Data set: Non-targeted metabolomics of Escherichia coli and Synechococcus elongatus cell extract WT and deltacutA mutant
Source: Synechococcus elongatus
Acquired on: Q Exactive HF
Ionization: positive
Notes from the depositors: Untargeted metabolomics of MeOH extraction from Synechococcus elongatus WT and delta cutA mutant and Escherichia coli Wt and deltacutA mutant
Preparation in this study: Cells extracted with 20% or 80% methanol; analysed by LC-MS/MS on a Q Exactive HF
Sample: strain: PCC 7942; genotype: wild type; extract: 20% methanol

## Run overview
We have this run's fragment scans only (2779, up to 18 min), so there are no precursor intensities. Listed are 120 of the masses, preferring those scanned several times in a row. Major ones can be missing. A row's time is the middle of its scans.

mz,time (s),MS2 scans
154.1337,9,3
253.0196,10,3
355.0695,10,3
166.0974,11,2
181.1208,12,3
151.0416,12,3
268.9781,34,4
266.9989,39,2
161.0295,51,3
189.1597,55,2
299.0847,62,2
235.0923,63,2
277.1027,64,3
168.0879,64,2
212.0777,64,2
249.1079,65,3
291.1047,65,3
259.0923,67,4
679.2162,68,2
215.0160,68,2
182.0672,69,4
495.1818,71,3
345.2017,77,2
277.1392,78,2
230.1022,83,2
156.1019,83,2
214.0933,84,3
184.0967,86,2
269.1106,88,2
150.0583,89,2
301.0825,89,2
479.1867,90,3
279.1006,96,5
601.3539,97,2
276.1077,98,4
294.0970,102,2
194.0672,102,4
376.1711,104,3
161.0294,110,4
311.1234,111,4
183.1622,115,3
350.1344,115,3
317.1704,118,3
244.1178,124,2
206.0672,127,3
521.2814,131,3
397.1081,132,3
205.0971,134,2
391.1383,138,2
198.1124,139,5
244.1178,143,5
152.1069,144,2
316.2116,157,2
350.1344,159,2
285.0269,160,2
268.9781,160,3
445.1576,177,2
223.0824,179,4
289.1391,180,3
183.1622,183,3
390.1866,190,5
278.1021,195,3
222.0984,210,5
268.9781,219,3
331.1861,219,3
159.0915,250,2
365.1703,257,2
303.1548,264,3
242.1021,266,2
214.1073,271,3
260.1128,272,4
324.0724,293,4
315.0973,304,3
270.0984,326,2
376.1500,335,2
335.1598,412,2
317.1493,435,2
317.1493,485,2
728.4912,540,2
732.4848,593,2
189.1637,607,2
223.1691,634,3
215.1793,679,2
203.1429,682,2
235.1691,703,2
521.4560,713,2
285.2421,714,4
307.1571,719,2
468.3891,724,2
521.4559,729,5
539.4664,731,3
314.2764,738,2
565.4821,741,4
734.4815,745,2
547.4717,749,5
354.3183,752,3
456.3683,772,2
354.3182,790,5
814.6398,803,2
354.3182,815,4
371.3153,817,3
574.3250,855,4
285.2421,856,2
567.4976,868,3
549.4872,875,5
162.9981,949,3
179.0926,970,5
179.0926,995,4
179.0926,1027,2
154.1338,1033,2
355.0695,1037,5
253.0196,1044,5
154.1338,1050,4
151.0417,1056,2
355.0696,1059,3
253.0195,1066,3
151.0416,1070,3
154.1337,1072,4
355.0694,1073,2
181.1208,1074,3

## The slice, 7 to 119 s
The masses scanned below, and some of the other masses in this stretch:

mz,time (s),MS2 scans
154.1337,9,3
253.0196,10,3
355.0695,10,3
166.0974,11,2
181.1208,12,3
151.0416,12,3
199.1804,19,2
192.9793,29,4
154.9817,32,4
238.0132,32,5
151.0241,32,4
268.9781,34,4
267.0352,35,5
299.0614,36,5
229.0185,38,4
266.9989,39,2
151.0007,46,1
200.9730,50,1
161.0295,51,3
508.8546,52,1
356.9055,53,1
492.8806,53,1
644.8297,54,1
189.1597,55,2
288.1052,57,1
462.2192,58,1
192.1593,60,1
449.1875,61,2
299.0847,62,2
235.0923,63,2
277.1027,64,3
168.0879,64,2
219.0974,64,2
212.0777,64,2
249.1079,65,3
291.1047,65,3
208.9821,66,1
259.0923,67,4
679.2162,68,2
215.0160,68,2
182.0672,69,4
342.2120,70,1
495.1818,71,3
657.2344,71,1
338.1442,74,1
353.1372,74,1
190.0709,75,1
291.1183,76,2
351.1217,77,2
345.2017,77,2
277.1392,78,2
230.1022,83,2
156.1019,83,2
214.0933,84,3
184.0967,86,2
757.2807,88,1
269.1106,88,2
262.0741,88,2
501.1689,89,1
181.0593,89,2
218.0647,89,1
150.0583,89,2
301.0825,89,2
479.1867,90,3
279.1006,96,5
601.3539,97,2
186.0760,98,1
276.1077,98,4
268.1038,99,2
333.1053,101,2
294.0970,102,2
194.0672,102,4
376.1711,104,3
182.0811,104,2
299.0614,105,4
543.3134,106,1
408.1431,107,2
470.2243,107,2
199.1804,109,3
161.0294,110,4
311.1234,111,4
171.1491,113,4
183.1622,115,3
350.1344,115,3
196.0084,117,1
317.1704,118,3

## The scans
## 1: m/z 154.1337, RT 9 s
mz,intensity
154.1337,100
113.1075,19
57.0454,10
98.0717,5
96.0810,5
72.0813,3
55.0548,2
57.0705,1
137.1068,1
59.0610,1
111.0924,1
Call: Composition C8H16N3+; not identified further. (p = 1.00).
Assigned peaks:
55.0548 C4H7+ (loss of C4H9N3)
57.0454 C2H5N2+ (loss of C6H11N)
57.0705 C4H9+ (loss of C4H7N3)
72.0813 C4H10N+ (loss of C4H6N2)
96.0810 C6H10N+ (loss of C2H6N2)
98.0717 C4H8N3+ (loss of C4H8)
113.1075 C6H13N2+ (loss of C2H3N)
137.1068 C8H13N2+ (loss of NH3)
154.1337 C8H16N3+ precursor

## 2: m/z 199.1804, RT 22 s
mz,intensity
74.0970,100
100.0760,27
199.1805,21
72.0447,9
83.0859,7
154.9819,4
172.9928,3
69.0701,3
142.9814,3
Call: Likely formula C11H22N2O ([M+H]+, ion C11H23N2O+). (p = 0.96). Class: Organic carbonic acids and derivatives.
Possible structures for C11H22N2O [M+H]+ (probability):
0.20 3-cyclohexyl-1,1-diethylurea, CCN(CC)C(=O)NC1CCCCC1
0.80 other
Assigned peaks:
72.0447 C3H6NO+
74.0970 C4H12N+
83.0859 C6H11+
100.0760 C5H10NO+ (loss of C6H13N)
199.1805 C11H23N2O+ precursor

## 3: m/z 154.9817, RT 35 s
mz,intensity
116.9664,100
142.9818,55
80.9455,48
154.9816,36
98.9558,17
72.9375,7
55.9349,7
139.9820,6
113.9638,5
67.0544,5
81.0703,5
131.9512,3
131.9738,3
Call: Reads as inorganic or metal-containing ion. (p = 0.80)

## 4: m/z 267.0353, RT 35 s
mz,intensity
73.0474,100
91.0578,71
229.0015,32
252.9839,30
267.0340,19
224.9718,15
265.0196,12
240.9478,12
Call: Reads as siloxane background ion. A better scan would help confirm this. (p = 0.93)

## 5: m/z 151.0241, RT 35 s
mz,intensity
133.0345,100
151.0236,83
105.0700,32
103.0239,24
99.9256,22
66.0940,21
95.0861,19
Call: No annotation.

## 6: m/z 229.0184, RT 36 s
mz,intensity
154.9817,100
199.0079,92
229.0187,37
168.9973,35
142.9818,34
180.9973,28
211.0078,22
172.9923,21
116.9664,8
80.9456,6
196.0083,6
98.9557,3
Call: Losses from the precursor: H2O to 211.0078, CH2O to 199.0079, C2H4O2 to 168.9973.

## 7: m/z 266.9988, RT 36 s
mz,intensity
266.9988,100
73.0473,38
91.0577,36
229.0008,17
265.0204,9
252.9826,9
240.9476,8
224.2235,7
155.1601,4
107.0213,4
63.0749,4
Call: Reads as metal adduct ion. (p = 0.59)

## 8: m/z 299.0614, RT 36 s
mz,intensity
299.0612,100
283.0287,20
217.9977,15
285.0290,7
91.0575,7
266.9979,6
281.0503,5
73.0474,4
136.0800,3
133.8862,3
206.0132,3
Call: Reads as metal adduct ion. (p = 0.52)

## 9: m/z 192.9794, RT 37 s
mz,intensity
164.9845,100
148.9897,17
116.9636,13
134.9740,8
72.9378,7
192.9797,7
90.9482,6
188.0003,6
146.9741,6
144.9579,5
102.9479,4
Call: Reads as inorganic or metal-containing ion. (p = 0.80)

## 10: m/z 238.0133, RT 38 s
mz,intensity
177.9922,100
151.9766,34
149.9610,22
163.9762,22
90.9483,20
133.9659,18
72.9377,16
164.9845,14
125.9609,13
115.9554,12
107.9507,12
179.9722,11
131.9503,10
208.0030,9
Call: Reads as inorganic or metal-containing ion. (p = 0.80)

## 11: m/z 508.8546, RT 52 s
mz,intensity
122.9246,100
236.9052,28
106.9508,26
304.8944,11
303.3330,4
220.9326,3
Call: Reads as inorganic or metal-containing ion. (p = 0.80)

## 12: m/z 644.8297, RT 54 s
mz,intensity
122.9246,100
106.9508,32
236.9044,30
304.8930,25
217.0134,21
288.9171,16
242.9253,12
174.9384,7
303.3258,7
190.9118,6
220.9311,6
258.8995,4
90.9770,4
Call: Reads as inorganic or metal-containing ion. (p = 0.80)

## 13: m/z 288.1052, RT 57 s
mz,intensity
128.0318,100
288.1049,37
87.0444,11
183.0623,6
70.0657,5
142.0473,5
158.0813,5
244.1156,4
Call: Likely formula C10H19NO7 ([M+Na]+, ion C10H19NNaO7+). Another ion of the same compound would help confirm this. (p = 0.85).
Assigned peaks:
70.0657 C4H8N+
87.0444 C4H7O2+
128.0318 C3H7NNaO3+
142.0473 C4H9NNaO3+
158.0813 C7H12NO3+
183.0623 C7H12NaO4+
288.1049 C10H19NNaO7+ precursor

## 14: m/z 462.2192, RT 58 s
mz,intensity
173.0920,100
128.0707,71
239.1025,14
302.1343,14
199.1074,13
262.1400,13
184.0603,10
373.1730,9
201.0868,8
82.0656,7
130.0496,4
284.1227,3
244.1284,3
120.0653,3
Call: Tentatively Ala-gamma-Glu-meso-Dap-Ala, CC(N)C(=O)NC(CCC(=O)NC(CCCC(N)C(=O)O)C(=O)NC(C)C(=O)O)C(=O)O or a related isomer (C18H31N5O9, [M+H]+). (p = 0.65). Class: Carboxylic acids and derivatives.
Assigned peaks:
82.0656 C5H8N+
128.0707 C6H10NO2+
130.0496 C5H8NO3+
173.0920 C7H13N2O3+
184.0603 C8H10NO4+
199.1074 C9H15N2O3+
201.0868 C8H13N2O4+
239.1025 C11H15N2O4+
262.1400 C10H20N3O5+
302.1343 C12H20N3O6+
373.1730 C15H25N4O7+ (loss of C3H7NO2)

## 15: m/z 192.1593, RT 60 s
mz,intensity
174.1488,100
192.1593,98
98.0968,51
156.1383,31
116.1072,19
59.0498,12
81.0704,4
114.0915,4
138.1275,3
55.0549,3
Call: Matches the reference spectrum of Triisopropanolamine. Formula C9H21NO3, ion [M+H]+, structure CC(O)CN(CC(C)O)CC(C)O.
Assigned peaks:
59.0498 C3H7O+
81.0704 C6H9+
98.0968 C6H12N+
114.0915 C6H12NO+
116.1072 C6H14NO+ (loss of C3H8O2)
138.1275 C9H16N+ (loss of 3 H2O)
156.1383 C9H18NO+ (loss of 2 H2O)
174.1488 C9H20NO2+ (loss of H2O)
192.1593 C9H22NO3+ precursor

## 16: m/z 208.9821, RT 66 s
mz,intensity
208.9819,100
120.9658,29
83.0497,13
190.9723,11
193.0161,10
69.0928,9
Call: Likely formula C3H7O7P ([M+Na]+, ion C3H7NaO7P+). (p = 0.77).
Possible structures for C3H7O7P [M+Na]+ (probability):
0.44 3-phosphoglyceric acid, O=C(O)C(O)COP(=O)(O)O
0.35 2-phosphoglyceric acid, O=C(O)C(CO)OP(=O)(O)O
0.21 other
Assigned peaks:
120.9658 H3NaO4P+ (loss of C3H4O3)
190.9723 C3H5NaO6P+ (loss of H2O)
208.9819 C3H7NaO7P+ precursor

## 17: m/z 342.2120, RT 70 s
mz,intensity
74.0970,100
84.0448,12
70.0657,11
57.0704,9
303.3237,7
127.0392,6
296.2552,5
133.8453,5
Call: Candidate ion formulas, none certain: C14H32NO8+ 0.86. Under C14H32NO8+: assigned product ions: 127.0392 C6H7O3+, 57.0704 C4H9+.

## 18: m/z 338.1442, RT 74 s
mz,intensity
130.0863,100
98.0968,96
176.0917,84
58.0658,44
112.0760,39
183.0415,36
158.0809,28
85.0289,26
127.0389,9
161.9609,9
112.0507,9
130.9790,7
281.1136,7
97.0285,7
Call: Likely formula C13H23NO9 ([M+H]+, ion C13H24NO9+). (p = 0.82).
Assigned peaks:
58.0658 C3H8N+
85.0289 C4H5O2+
97.0285 C5H5O2+
98.0968 C6H12N+
112.0760 C6H10NO+
127.0389 C6H7O3+
130.0863 C6H12NO2+
158.0809 C7H12NO3+
176.0917 C7H14NO4+

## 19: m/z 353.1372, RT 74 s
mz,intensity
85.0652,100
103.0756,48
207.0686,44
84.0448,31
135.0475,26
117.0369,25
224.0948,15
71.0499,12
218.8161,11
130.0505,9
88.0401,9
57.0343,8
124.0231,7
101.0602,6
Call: Candidate ion formulas, none certain: C13H25N2O7S+ 0.28. Losses from the precursor: C5H7NO3 to 224.0948. Low-mass fragments fit 130.0505 C5H8NO3+, 103.0756 C5H11O2+, 101.0602 C5H9O2+, 85.0652 C5H9O+, 84.0448 C4H6NO+. Often a marker: 84.0448 (glutamate or glutamine fragment); isomers are possible.

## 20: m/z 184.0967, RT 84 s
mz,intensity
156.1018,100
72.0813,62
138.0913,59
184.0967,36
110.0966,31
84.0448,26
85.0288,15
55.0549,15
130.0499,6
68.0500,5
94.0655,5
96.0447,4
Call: Composition C9H14NO3+; not identified further. May be an in-source fragment. (p = 1.00).
Assigned peaks:
55.0549 C4H7+
68.0500 C4H6N+
72.0813 C4H10N+
84.0448 C4H6NO+
85.0288 C4H5O2+ (loss of C5H9NO)
94.0655 C6H8N+ (loss of C3H6O3)
110.0966 C7H12N+ (loss of C2H2O3)
130.0499 C5H8NO3+ (loss of C4H6)
138.0913 C8H12NO+ (loss of CH2O2)
156.1018 C8H14NO2+ (loss of CO)
184.0967 C9H14NO3+ precursor

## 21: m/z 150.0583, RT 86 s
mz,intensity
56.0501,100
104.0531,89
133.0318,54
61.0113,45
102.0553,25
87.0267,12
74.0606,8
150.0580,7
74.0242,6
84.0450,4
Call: Putatively Methionine (C5H11NO2S, [M+H]+): CSCCC(N)C(=O)O.
Assigned peaks:
56.0501 C3H6N+ (loss of C2H6O2S)
61.0113 C2H5S+ (loss of C3H7NO2)
74.0242 C2H4NO2+ (loss of C3H8S)
74.0606 C3H8NO+ (loss of C2H4OS)
84.0450 C4H6NO+
87.0267 C4H7S+ (loss of CH5NO2)
102.0553 C4H8NO2+ (loss of CH4S)
104.0531 C4H10NS+ (loss of CH2O2)
133.0318 C5H9O2S+ (loss of NH3)
150.0580 C5H12NO2S+ precursor

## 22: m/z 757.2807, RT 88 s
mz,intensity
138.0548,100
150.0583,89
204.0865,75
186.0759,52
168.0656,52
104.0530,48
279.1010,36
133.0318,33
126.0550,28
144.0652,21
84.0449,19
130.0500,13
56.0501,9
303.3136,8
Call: Low-mass fragments fit 168.0656 C8H10NO3+, 138.0548 C7H8NO2+, 130.0500 C5H8NO3+, 126.0550 C6H8NO2+, 84.0449 C4H6NO+, 56.0501 C3H6N+. Often a marker: 84.0449 (glutamate or glutamine fragment); isomers are possible.

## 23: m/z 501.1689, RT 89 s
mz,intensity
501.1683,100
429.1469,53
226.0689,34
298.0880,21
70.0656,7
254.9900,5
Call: Tentative composition C19H30N2NaO12+.

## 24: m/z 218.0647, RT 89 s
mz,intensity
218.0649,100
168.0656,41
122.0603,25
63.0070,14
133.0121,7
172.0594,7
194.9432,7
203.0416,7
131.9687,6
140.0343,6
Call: Losses from the precursor: CH2O2 to 172.0594. Low-mass fragments fit 168.0656 C8H10NO3+, 140.0343 C6H6NO3+.

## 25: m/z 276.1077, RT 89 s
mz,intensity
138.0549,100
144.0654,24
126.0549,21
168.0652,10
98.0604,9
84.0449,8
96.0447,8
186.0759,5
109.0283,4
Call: [M+H-H2O]+ of C11H19NO8, probably N-Acetylmuramic Acid, CC(=O)NC1C(O)OC(CO)C(O)C1OC(C)C(=O)O. (p = 0.77). Class: Organooxygen compounds.
Possible structures (probability):
0.77 N-Acetylmuramic Acid, CC(=O)NC1C(O)OC(CO)C(O)C1OC(C)C(=O)O as [M+H-H2O]+
0.13 CC(O)=NC1C2OCC(O2)C(O)C1OC(C)C(=O)O as [M+H]+
0.10 other
Assigned peaks:
84.0449 C4H6NO+
96.0447 C5H6NO+
98.0604 C5H8NO+
109.0283 C6H5O2+
126.0549 C6H8NO2+
138.0549 C7H8NO2+
144.0654 C6H10NO3+
168.0652 C8H10NO3+
186.0759 C8H12NO4+ (loss of C3H6O3)

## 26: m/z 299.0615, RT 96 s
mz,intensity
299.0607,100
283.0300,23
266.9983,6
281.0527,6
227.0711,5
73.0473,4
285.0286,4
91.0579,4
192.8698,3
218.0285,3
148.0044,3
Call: Reads as metal adduct ion. (p = 0.52)

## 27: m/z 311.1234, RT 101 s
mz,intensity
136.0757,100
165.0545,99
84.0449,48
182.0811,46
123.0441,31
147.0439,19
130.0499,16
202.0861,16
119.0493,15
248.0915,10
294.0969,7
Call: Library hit: Glutamyltyrosine; C14H18N2O6; [M+H]+; NC(CCC(=O)NC(Cc1ccc(O)cc1)C(=O)O)C(=O)O. Compound class: Organic acids and derivatives > Carboxylic acids and derivatives.
Assigned peaks:
84.0449 C4H6NO+
119.0493 C8H7O+
123.0441 C7H7O2+
130.0499 C5H8NO3+ (piece *C(=O)CCC(N)C(=O)O)
136.0757 C8H10NO+ tyrosine immonium
147.0439 C9H7O2+
165.0545 C9H9O3+ (piece *C(Cc1ccc(O)cc1)C(=O)O)
182.0811 C9H12NO3+ (piece *NC(Cc1ccc(O)cc1)C(=O)O)
202.0861 C12H12NO2+
248.0915 C13H14NO4+ (loss of CH5NO2)
294.0969 C14H16NO6+ (loss of NH3)

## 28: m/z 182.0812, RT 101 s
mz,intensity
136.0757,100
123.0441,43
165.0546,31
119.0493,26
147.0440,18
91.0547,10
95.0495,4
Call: [M+H]+, C9H11NO3, NC(Cc1ccc(O)cc1)C(=O)O, Tyrosine [level 2].
Assigned peaks:
91.0547 C7H7+ (loss of C2H5NO3)
95.0495 C6H7O+ (loss of C3H5NO2)
119.0493 C8H7O+ (loss of CH5NO2)
123.0441 C7H7O2+ (loss of C2H5NO)
136.0757 C8H10NO+ (loss of CH2O2)
147.0440 C9H7O2+ (loss of H2O + NH3)
165.0546 C9H9O3+ (loss of NH3)

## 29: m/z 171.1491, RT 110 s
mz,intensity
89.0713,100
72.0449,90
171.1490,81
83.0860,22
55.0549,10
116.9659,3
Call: Likely formula C9H18N2O ([M+H]+, ion C9H19N2O+). (p = 0.90).
Possible structures for C9H18N2O [M+H]+ (probability):
0.28 3-Cyclohexyl-1,1-dimethylurea, CN(C)C(=O)NC1CCCCC1
0.72 other
Assigned peaks:
55.0549 C4H7+
72.0449 C3H6NO+ (loss of C6H13N)
83.0860 C6H11+ (loss of C3H8N2O)
89.0713 C3H9N2O+ (loss of C6H10)
171.1490 C9H19N2O+ precursor

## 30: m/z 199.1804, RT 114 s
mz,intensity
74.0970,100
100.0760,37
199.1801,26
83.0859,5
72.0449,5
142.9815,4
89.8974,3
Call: Likely formula C11H22N2O ([M+H]+, ion C11H23N2O+). (p = 0.95). Class: Organic carbonic acids and derivatives.
Possible structures for C11H22N2O [M+H]+ (probability):
0.20 3-cyclohexyl-1,1-diethylurea, CCN(CC)C(=O)NC1CCCCC1
0.80 other
Assigned peaks:
72.0449 C3H6NO+
74.0970 C4H12N+
83.0859 C6H11+
100.0760 C5H10NO+ (loss of C6H13N)
199.1801 C11H23N2O+ precursor

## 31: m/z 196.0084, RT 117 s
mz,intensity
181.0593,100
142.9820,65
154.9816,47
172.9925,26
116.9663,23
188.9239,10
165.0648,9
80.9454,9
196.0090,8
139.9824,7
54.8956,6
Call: Reads as inorganic or metal-containing ion. (p = 0.80)

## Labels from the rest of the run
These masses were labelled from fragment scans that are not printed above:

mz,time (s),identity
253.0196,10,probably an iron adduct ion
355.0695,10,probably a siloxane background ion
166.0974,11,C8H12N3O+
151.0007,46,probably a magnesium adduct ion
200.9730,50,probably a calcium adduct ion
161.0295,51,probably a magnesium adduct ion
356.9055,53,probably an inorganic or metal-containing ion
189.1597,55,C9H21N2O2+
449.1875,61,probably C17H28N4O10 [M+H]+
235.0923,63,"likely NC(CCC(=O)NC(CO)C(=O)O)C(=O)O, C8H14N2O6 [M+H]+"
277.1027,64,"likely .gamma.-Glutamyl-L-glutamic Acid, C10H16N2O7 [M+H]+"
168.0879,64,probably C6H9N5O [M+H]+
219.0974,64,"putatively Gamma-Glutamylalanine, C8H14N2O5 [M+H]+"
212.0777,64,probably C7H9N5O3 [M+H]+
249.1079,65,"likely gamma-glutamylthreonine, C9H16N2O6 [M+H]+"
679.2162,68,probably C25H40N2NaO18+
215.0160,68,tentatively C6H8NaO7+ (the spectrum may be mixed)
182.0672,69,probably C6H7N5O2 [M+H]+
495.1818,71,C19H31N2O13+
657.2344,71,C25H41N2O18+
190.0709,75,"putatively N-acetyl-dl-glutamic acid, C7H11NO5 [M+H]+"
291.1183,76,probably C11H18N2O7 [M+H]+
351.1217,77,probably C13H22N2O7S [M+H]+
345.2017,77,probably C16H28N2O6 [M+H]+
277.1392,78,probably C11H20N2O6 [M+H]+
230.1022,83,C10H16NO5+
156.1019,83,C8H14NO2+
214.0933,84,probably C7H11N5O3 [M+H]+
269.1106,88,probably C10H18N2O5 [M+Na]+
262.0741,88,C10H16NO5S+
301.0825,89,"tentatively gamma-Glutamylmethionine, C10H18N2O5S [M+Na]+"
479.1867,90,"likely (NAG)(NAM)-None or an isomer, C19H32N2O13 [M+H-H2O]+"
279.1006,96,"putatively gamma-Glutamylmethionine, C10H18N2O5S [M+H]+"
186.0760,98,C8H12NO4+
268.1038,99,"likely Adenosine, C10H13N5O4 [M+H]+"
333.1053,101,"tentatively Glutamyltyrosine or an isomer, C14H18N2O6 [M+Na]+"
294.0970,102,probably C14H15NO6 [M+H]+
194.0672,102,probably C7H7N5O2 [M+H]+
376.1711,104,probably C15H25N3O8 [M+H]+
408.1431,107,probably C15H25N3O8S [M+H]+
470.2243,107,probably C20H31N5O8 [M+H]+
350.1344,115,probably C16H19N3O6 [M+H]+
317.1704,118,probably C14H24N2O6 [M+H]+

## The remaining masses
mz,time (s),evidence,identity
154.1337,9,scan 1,C8H16N3+
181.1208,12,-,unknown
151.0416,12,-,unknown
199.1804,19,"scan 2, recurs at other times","probably C11H22N2O [M+H]+ (perhaps background, or a peak's tail)"
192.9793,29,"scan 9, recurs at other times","probably an inorganic or metal-containing ion (perhaps background, or a peak's tail)"
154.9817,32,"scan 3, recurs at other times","probably an inorganic or metal-containing ion (perhaps background, or a peak's tail)"
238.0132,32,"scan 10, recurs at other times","probably an inorganic or metal-containing ion (perhaps background, or a peak's tail)"
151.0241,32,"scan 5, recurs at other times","unknown (perhaps background, or a peak's tail)"
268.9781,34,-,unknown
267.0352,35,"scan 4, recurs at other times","probably a siloxane background ion (perhaps background, or a peak's tail)"
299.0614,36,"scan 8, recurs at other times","probably a metal adduct ion (perhaps background, or a peak's tail)"
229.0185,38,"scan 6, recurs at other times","unknown (perhaps background, or a peak's tail)"
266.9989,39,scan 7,probably a metal adduct ion
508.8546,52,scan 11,probably an inorganic or metal-containing ion
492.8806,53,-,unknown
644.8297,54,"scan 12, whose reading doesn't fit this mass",unknown
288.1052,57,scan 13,probably C10H19NO7 [M+Na]+
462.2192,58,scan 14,"tentatively Ala-gamma-Glu-meso-Dap-Ala or an isomer, C18H31N5O9 [M+H]+"
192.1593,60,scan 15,"putatively Triisopropanolamine, C9H21NO3 [M+H]+, usually a lab contaminant"
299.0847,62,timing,probably [M+Na]+ of the molecule that gives 277.1027 (likely .gamma.-Glutamyl-L-glutamic Acid)
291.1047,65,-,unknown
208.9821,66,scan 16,probably C3H7O7P [M+Na]+
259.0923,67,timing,probably [M+H-H2O]+ of the molecule that gives 277.1027 (likely .gamma.-Glutamyl-L-glutamic Acid)
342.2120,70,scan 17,unknown
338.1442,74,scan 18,probably C13H23NO9 [M+H]+
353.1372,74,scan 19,unknown
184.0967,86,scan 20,C9H14NO3+
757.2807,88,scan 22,unknown
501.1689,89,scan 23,tentatively C19H30N2NaO12+
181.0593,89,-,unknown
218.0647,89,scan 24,unknown
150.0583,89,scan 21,"putatively Methionine, C5H11NO2S [M+H]+"
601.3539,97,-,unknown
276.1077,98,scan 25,"likely N-Acetylmuramic Acid, C11H19NO8 [M+H-H2O]+"
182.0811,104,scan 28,"putatively Tyrosine, C9H11NO3 [M+H]+"
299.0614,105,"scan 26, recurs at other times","probably a metal adduct ion (perhaps background, or a peak's tail)"
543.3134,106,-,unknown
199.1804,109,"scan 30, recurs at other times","probably C11H22N2O [M+H]+ (perhaps background, or a peak's tail)"
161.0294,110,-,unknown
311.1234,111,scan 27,"putatively Glutamyltyrosine, C14H18N2O6 [M+H]+"
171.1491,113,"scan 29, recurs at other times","probably C9H18N2O [M+H]+ (perhaps background, or a peak's tail)"
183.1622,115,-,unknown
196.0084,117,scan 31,probably an inorganic or metal-containing ion

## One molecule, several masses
- At 64 s, 3 masses probably come from one molecule, likely .gamma.-Glutamyl-L-glutamic Acid (C10H16N2O7): 277.1027 [M+H]+, 299.0847 [M+Na]+ and 259.0923 [M+H-H2O]+.